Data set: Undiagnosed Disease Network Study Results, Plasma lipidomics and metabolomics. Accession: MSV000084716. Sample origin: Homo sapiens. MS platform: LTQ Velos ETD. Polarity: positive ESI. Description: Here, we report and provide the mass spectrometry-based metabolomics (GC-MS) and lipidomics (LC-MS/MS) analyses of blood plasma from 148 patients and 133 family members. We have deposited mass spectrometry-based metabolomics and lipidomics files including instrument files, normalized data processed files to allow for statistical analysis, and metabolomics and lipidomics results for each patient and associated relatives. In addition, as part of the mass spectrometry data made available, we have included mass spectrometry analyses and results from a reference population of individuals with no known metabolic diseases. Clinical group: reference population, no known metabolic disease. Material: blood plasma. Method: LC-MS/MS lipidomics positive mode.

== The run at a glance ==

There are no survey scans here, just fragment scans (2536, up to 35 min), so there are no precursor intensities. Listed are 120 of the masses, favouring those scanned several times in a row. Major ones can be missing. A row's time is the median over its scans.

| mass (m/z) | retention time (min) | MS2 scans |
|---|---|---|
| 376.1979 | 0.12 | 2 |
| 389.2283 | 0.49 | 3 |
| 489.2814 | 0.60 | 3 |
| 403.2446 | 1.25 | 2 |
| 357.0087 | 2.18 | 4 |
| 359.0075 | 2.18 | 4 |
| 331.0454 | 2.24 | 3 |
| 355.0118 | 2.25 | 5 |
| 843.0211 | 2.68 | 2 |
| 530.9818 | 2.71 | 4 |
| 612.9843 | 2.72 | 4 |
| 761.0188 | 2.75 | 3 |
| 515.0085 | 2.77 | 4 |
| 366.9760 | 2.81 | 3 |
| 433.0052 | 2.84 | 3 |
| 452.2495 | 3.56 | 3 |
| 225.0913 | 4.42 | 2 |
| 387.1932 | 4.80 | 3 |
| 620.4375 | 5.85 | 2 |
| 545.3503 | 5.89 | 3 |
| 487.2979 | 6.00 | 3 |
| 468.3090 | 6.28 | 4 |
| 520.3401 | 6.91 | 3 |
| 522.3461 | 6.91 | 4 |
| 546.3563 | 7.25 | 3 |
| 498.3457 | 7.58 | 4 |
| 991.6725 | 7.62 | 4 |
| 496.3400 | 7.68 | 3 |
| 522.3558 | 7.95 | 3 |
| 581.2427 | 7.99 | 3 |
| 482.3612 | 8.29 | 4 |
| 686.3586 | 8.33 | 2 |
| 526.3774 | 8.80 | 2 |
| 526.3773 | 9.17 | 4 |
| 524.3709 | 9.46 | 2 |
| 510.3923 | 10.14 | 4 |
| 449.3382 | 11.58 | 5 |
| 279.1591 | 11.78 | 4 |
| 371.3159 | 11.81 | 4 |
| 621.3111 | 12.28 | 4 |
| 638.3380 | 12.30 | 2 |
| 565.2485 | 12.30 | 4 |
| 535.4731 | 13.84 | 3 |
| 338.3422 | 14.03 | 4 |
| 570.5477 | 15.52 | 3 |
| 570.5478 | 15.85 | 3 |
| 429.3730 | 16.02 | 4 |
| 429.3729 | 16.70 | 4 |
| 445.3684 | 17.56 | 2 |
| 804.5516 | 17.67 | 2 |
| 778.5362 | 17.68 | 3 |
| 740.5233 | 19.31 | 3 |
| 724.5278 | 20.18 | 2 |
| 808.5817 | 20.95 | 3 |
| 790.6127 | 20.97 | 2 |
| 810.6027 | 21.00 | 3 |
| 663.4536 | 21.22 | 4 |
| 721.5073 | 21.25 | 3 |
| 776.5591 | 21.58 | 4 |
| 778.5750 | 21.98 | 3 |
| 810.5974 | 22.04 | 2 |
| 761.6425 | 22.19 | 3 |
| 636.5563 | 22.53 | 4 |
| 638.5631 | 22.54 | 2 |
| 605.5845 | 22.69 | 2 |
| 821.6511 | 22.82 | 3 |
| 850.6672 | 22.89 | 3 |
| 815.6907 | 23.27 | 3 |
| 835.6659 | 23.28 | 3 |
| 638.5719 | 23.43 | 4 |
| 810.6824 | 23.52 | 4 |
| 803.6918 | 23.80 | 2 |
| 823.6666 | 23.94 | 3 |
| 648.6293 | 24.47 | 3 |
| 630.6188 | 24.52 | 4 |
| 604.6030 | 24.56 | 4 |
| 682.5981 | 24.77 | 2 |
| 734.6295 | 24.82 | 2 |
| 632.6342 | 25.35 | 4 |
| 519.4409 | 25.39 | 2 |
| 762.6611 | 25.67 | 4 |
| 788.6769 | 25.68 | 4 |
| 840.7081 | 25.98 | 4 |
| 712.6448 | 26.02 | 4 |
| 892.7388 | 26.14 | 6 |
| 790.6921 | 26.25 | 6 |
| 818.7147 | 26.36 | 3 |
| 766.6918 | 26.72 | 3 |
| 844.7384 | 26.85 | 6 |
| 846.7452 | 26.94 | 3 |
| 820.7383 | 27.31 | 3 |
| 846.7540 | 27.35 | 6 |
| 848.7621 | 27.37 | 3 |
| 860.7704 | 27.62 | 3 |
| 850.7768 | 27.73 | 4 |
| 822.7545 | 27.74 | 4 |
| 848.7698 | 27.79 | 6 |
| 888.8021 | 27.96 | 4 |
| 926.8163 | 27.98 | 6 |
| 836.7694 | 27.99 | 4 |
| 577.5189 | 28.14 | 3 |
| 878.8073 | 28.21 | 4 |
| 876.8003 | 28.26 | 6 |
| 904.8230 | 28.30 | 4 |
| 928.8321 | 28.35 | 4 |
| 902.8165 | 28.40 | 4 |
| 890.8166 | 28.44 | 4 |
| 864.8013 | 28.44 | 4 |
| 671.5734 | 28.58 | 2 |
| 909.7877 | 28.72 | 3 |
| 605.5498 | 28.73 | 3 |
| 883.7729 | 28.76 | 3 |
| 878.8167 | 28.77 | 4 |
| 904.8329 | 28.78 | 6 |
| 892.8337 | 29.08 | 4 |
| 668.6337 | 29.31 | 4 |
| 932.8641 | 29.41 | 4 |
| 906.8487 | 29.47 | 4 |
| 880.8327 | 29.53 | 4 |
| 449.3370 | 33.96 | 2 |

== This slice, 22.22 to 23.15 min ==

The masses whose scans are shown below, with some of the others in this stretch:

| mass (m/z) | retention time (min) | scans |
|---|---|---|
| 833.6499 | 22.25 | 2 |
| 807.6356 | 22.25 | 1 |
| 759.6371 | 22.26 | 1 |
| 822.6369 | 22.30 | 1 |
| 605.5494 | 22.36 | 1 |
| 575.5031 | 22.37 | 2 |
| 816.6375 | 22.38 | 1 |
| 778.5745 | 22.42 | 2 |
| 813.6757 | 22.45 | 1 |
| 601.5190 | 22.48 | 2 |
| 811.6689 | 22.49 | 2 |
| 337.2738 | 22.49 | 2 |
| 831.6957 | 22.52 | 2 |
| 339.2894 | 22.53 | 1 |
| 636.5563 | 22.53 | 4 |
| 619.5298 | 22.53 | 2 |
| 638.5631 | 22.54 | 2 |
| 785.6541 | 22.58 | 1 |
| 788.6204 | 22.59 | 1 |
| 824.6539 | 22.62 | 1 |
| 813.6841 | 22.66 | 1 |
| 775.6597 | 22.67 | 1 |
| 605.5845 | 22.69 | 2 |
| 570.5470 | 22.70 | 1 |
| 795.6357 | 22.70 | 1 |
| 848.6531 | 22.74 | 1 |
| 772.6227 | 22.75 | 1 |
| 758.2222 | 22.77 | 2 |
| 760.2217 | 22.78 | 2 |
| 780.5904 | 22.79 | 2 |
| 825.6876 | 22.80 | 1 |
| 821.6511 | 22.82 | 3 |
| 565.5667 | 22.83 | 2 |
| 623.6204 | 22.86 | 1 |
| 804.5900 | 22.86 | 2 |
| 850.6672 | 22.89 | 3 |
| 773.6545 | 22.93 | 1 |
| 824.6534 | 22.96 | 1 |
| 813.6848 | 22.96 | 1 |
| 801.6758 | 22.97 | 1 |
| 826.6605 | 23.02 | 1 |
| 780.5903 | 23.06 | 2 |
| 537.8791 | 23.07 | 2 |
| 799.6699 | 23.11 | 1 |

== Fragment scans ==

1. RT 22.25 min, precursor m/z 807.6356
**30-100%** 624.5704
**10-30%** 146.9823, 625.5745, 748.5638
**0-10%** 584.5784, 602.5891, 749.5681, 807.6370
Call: Tentatively the lipid SM 40:2;O2 (C45H89N2O6P, [M+Na]+). (p = 0.50).
Assigned peaks:
- 146.9823: C2H5NaO4P+
- 748.5638: C42H80NNaO6P+ (C3H9N lost)
- 807.6370: C45H89N2NaO6P+ (precursor)

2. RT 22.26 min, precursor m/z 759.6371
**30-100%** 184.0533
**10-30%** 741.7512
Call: Tentative composition C43H88N2O6P+. (p = 0.72)

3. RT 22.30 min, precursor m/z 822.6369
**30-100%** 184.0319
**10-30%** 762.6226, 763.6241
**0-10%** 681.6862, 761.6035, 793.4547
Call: C48H89NO7P+; most likely C48H88NO7P as [M+H]+. No structure assigned. This scan alone may not settle the call. (p = 0.75).
Assigned peaks:
- 763.6241: C46H86NO5P+•

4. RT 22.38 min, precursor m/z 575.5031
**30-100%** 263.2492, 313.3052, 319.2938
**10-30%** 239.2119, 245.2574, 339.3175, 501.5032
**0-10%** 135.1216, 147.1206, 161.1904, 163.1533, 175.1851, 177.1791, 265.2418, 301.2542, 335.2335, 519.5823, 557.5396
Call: Tentative composition C37H67O4+.

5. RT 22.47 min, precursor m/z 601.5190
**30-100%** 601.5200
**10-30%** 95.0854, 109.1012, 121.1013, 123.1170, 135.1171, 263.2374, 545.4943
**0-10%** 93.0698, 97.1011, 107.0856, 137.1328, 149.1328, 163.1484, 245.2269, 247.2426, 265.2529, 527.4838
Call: Tentative composition C39H69O4+. (p = 0.85).
Assigned peaks:
- 93.0698: C7H9+
- 95.0854: C7H11+
- 97.1011: C7H13+
- 107.0856: C8H11+
- 109.1012: C8H13+
- 121.1013: C9H13+
- 123.1170: C9H15+
- 135.1171: C10H15+
- 137.1328: C10H17+
- 149.1328: C11H17+
- 163.1484: C12H19+
- 245.2269: C18H29+
- 247.2426: C18H31+
- 263.2374: C18H31O+
- 265.2529: C18H33O+
- 527.4838: C36H63O2+ (C3H6O2 lost)
- 545.4943: C36H65O3+ (C3H4O lost)
- 601.5200: C39H69O4+ (precursor)

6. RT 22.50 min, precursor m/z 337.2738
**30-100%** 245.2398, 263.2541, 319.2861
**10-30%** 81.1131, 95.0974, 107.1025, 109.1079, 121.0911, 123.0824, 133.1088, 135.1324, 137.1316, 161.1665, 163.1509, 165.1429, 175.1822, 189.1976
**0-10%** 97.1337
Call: Tentative composition C21H37O3+. This scan alone may not settle the call.

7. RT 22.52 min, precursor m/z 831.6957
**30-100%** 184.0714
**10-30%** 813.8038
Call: Tentative composition C47H96N2O7P+.

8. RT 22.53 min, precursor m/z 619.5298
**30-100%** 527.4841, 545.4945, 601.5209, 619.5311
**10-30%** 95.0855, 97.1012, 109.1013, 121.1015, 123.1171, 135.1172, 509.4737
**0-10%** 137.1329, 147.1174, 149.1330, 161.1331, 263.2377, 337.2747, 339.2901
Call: C39H71O5+; most likely C39H70O5 as [M+H]+. No structure assigned. (p = 0.85).
Assigned peaks:
- 95.0855: C7H11+
- 97.1012: C7H13+
- 109.1013: C8H13+
- 121.1015: C9H13+
- 123.1171: C9H15+
- 135.1172: C10H15+
- 137.1329: C10H17+
- 147.1174: C11H15+
- 149.1330: C11H17+
- 161.1331: C12H17+
- 263.2377: C18H31O+
- 337.2747: C21H37O3+
- 339.2901: C21H39O3+
- 509.4737: C36H61O+
- 527.4841: C36H63O2+ (C3H8O3 lost)
- 545.4945: C36H65O3+ (C3H6O2 lost)
- 601.5209: C39H69O4+ (H2O lost)
- 619.5311: C39H71O5+ (precursor)

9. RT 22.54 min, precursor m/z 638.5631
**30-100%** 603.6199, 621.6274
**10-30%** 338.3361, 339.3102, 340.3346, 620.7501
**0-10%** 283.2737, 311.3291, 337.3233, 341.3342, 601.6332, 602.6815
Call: Tentative composition C39H74NO5+. What was isolated is the M+2 isotope of that ion.

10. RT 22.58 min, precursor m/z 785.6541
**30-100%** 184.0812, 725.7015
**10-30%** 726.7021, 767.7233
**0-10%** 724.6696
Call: Tentative composition C45H90N2O6P+.

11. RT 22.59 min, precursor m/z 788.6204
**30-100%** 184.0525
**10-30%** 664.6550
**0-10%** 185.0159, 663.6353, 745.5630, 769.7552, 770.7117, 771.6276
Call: Tentatively the lipid PC 36:1 (C44H86NO8P, [M+H]+). This scan alone may not settle the call. (p = 0.51)

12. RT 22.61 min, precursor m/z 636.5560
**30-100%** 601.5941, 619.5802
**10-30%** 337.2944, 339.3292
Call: Likely inorganic or metal-containing ion. (p = 0.80)

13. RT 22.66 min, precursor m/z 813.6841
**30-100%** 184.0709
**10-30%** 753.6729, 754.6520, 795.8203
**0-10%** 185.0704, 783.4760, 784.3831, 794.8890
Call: Tentative composition C47H94N2O6P+. Some main peaks are unassigned, so the spectrum may be mixed.

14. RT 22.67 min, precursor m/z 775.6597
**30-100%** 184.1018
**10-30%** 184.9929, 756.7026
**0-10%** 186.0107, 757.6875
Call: Tentatively the lipid PE-Cer 42:1;O2 (C44H89N2O6P, [M+H]+). What was isolated is the M+2 isotope of that ion. (p = 0.61)

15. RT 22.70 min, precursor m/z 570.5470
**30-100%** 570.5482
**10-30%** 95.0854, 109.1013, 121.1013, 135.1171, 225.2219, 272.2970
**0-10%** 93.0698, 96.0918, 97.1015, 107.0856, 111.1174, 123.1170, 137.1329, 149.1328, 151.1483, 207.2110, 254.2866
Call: Tentative composition C35H72NO4+. This scan alone may not settle the call. (p = 0.77).
Assigned peaks:
- 93.0698: C7H9+
- 95.0854: C7H11+
- 97.1015: C7H13+
- 107.0856: C8H11+
- 109.1013: C8H13+
- 111.1174: C8H15+
- 121.1013: C9H13+
- 123.1170: C9H15+
- 135.1171: C10H15+
- 137.1329: C10H17+
- 149.1328: C11H17+
- 151.1483: C11H19+
- 207.2110: C15H27+
- 225.2219: C15H29O+
- 570.5482: C35H72NO4+ (precursor)

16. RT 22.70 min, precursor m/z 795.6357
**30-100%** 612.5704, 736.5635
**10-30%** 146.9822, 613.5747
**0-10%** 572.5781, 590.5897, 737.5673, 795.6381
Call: C44H89N2NaO6P+; most likely C44H89N2O6P as [M+Na]+. No structure assigned. (p = 0.78).
Assigned peaks:
- 146.9822: C2H5NaO4P+
- 736.5635: C41H80NNaO6P+ (C3H9N lost)
- 795.6381: C44H89N2NaO6P+ (precursor)

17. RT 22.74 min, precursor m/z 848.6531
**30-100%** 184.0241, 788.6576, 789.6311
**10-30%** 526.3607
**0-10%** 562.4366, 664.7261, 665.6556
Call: Tentative composition C50H91NO7P+. This scan alone may not settle the call.

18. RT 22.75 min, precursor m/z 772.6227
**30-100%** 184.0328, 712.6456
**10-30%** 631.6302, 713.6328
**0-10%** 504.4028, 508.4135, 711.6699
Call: Tentative composition C44H87NO7P+. This scan alone may not settle the call.

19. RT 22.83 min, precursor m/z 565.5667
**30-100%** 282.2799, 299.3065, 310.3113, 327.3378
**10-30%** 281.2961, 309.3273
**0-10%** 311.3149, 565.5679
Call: [M+H]+ of C36H72N2O2; probably N-[2-(hexadecanoylamino)ethyl]octadecanamide, CCCCCCCCCCCCCCCCCC(=O)NCCNC(=O)CCCCCCCCCCCCCCC or a near isomer. (p = 0.73).
Assigned peaks:
- 281.2961: C18H37N2+
- 282.2799: C18H36NO+
- 299.3065: C18H39N2O+
- 309.3273: C20H41N2+
- 310.3113: C20H40NO+
- 327.3378: C20H43N2O+
- 565.5679: C36H73N2O2+ (precursor)

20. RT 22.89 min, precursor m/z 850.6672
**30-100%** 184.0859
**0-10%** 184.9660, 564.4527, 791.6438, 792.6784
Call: Tentative composition C50H93NO7P+. This scan alone may not settle the call. (p = 0.78)

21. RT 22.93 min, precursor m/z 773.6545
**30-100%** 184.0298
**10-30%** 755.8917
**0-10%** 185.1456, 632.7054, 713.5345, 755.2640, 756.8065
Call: Ion formula C44H90N2O6P+; adduct and structure open. This scan alone may not settle the call.

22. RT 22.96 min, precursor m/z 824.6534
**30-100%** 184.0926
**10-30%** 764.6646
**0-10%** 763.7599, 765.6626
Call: Tentative composition C48H91NO7P+. Some main peaks are unassigned, so the spectrum may be mixed.

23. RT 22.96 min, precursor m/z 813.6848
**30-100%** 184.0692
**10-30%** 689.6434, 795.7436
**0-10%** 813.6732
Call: Ion formula C47H94N2O6P+; adduct and structure open.

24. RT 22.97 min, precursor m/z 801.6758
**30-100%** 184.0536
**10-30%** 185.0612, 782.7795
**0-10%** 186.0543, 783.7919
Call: Tentative composition C46H92N2O6P+. What was isolated is the M+2 isotope of that ion.

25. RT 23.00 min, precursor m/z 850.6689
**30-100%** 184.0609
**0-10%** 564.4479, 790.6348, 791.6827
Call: Tentatively the lipid PC 42:3 (C50H94NO8P, [M+H-H2O]+). (p = 0.53).
Assigned peaks:
- 184.0609: C8H10NO4+

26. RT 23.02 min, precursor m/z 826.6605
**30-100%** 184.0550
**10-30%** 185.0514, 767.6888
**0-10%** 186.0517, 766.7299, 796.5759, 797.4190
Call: Tentative composition C48H91NO7P+. What was isolated is the M+2 isotope of that ion.

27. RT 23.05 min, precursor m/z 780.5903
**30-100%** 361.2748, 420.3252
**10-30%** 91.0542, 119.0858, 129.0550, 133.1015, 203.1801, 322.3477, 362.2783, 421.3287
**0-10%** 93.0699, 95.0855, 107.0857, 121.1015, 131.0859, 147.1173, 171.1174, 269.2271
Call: Ion formula C45H83NO7P+; adduct and structure open. (p = 1.00).
Assigned peaks:
- 91.0542: C7H7+
- 93.0699: C7H9+
- 95.0855: C7H11+
- 107.0857: C8H11+
- 119.0858: C9H11+
- 121.1015: C9H13+
- 129.0550: C6H9O3+
- 131.0859: C10H11+
- 133.1015: C10H13+
- 147.1173: C11H15+
- 171.1174: C13H15+
- 203.1801: C15H23+
- 269.2271: C20H29+
- 322.3477: C22H44N+
- 361.2748: C23H37O3+

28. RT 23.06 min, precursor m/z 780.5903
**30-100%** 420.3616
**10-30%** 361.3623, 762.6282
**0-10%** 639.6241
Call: Tentative composition C45H83NO7P+.

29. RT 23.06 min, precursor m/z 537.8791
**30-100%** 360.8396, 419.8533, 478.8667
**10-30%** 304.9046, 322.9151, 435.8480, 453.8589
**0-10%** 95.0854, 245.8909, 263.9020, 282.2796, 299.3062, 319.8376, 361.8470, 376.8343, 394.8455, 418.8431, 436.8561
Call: Likely inorganic or metal-containing ion. (p = 0.80)

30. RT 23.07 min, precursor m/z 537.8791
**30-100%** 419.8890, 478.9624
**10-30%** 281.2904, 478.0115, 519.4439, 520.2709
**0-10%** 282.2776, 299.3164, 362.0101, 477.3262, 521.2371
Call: Likely inorganic or metal-containing ion. This scan alone may not settle the call. (p = 0.78)

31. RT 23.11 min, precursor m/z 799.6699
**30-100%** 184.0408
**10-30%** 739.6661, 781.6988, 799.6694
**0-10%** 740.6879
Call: Ion formula C46H92N2O6P+; adduct and structure open. This scan alone may not settle the call.

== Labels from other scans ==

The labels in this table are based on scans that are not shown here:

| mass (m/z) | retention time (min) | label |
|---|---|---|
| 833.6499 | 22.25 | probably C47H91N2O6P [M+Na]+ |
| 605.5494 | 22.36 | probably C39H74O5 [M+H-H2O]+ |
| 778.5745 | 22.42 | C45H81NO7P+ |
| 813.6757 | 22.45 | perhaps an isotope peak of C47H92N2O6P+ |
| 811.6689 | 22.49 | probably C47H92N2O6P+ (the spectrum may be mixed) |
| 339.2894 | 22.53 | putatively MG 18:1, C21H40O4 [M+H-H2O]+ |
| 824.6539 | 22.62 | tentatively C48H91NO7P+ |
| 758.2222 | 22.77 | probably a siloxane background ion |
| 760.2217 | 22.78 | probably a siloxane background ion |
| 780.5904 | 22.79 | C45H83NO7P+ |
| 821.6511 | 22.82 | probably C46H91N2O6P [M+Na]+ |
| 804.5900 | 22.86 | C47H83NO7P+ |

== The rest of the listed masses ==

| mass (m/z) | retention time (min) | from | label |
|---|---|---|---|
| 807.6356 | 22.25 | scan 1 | tentatively SM 40:2;O2, C45H89N2O6P [M+Na]+ |
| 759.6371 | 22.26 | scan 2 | tentatively C43H88N2O6P+ |
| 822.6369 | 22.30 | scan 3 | probably C48H88NO7P [M+H]+ |
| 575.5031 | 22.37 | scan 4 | tentatively C37H67O4+ |
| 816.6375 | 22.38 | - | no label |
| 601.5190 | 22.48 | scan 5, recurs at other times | tentatively C39H69O4+ (perhaps background, or a peak's tail) |
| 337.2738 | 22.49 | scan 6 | tentatively C21H37O3+ |
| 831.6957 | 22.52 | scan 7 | tentatively C47H96N2O7P+ |
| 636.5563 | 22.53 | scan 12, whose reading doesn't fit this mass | no label |
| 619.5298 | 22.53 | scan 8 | probably C39H70O5 [M+H]+ |
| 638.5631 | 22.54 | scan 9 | perhaps an isotope peak of C39H74NO5+ |
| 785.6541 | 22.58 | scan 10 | tentatively C45H90N2O6P+ |
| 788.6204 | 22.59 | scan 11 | tentatively PC 36:1, C44H86NO8P [M+H]+ |
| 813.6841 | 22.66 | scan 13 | tentatively C47H94N2O6P+ (the spectrum may be mixed) |
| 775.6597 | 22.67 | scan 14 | perhaps an isotope peak of C44H90N2O6P+ |
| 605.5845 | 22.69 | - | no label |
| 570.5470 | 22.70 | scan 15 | tentatively C35H72NO4+ |
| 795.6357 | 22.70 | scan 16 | probably C44H89N2O6P [M+Na]+ |
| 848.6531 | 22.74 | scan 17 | tentatively C50H91NO7P+ |
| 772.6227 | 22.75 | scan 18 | tentatively C44H87NO7P+ |
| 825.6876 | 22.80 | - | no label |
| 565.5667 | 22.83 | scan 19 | likely N-[2-(hexadecanoylamino)ethyl]octadecanamide or an isomer, C36H72N2O2 [M+H]+, usually a lab contaminant |
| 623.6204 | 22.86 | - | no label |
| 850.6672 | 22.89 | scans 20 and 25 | tentatively PC 42:3, C50H94NO8P [M+H-H2O]+ |
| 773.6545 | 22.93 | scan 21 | probably C44H90N2O6P+ |
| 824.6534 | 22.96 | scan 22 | tentatively C48H91NO7P+ (the spectrum may be mixed) |
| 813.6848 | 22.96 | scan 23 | probably C47H94N2O6P+ |
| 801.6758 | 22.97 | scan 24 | perhaps an isotope peak of C46H92N2O6P+ |
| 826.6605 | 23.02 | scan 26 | perhaps an isotope peak of C48H91NO7P+ |
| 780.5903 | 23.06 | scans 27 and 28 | C45H83NO7P+ |
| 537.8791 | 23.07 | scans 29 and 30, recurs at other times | probably an inorganic or metal-containing ion (perhaps background, or a peak's tail) |
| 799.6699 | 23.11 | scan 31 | probably C46H92N2O6P+ |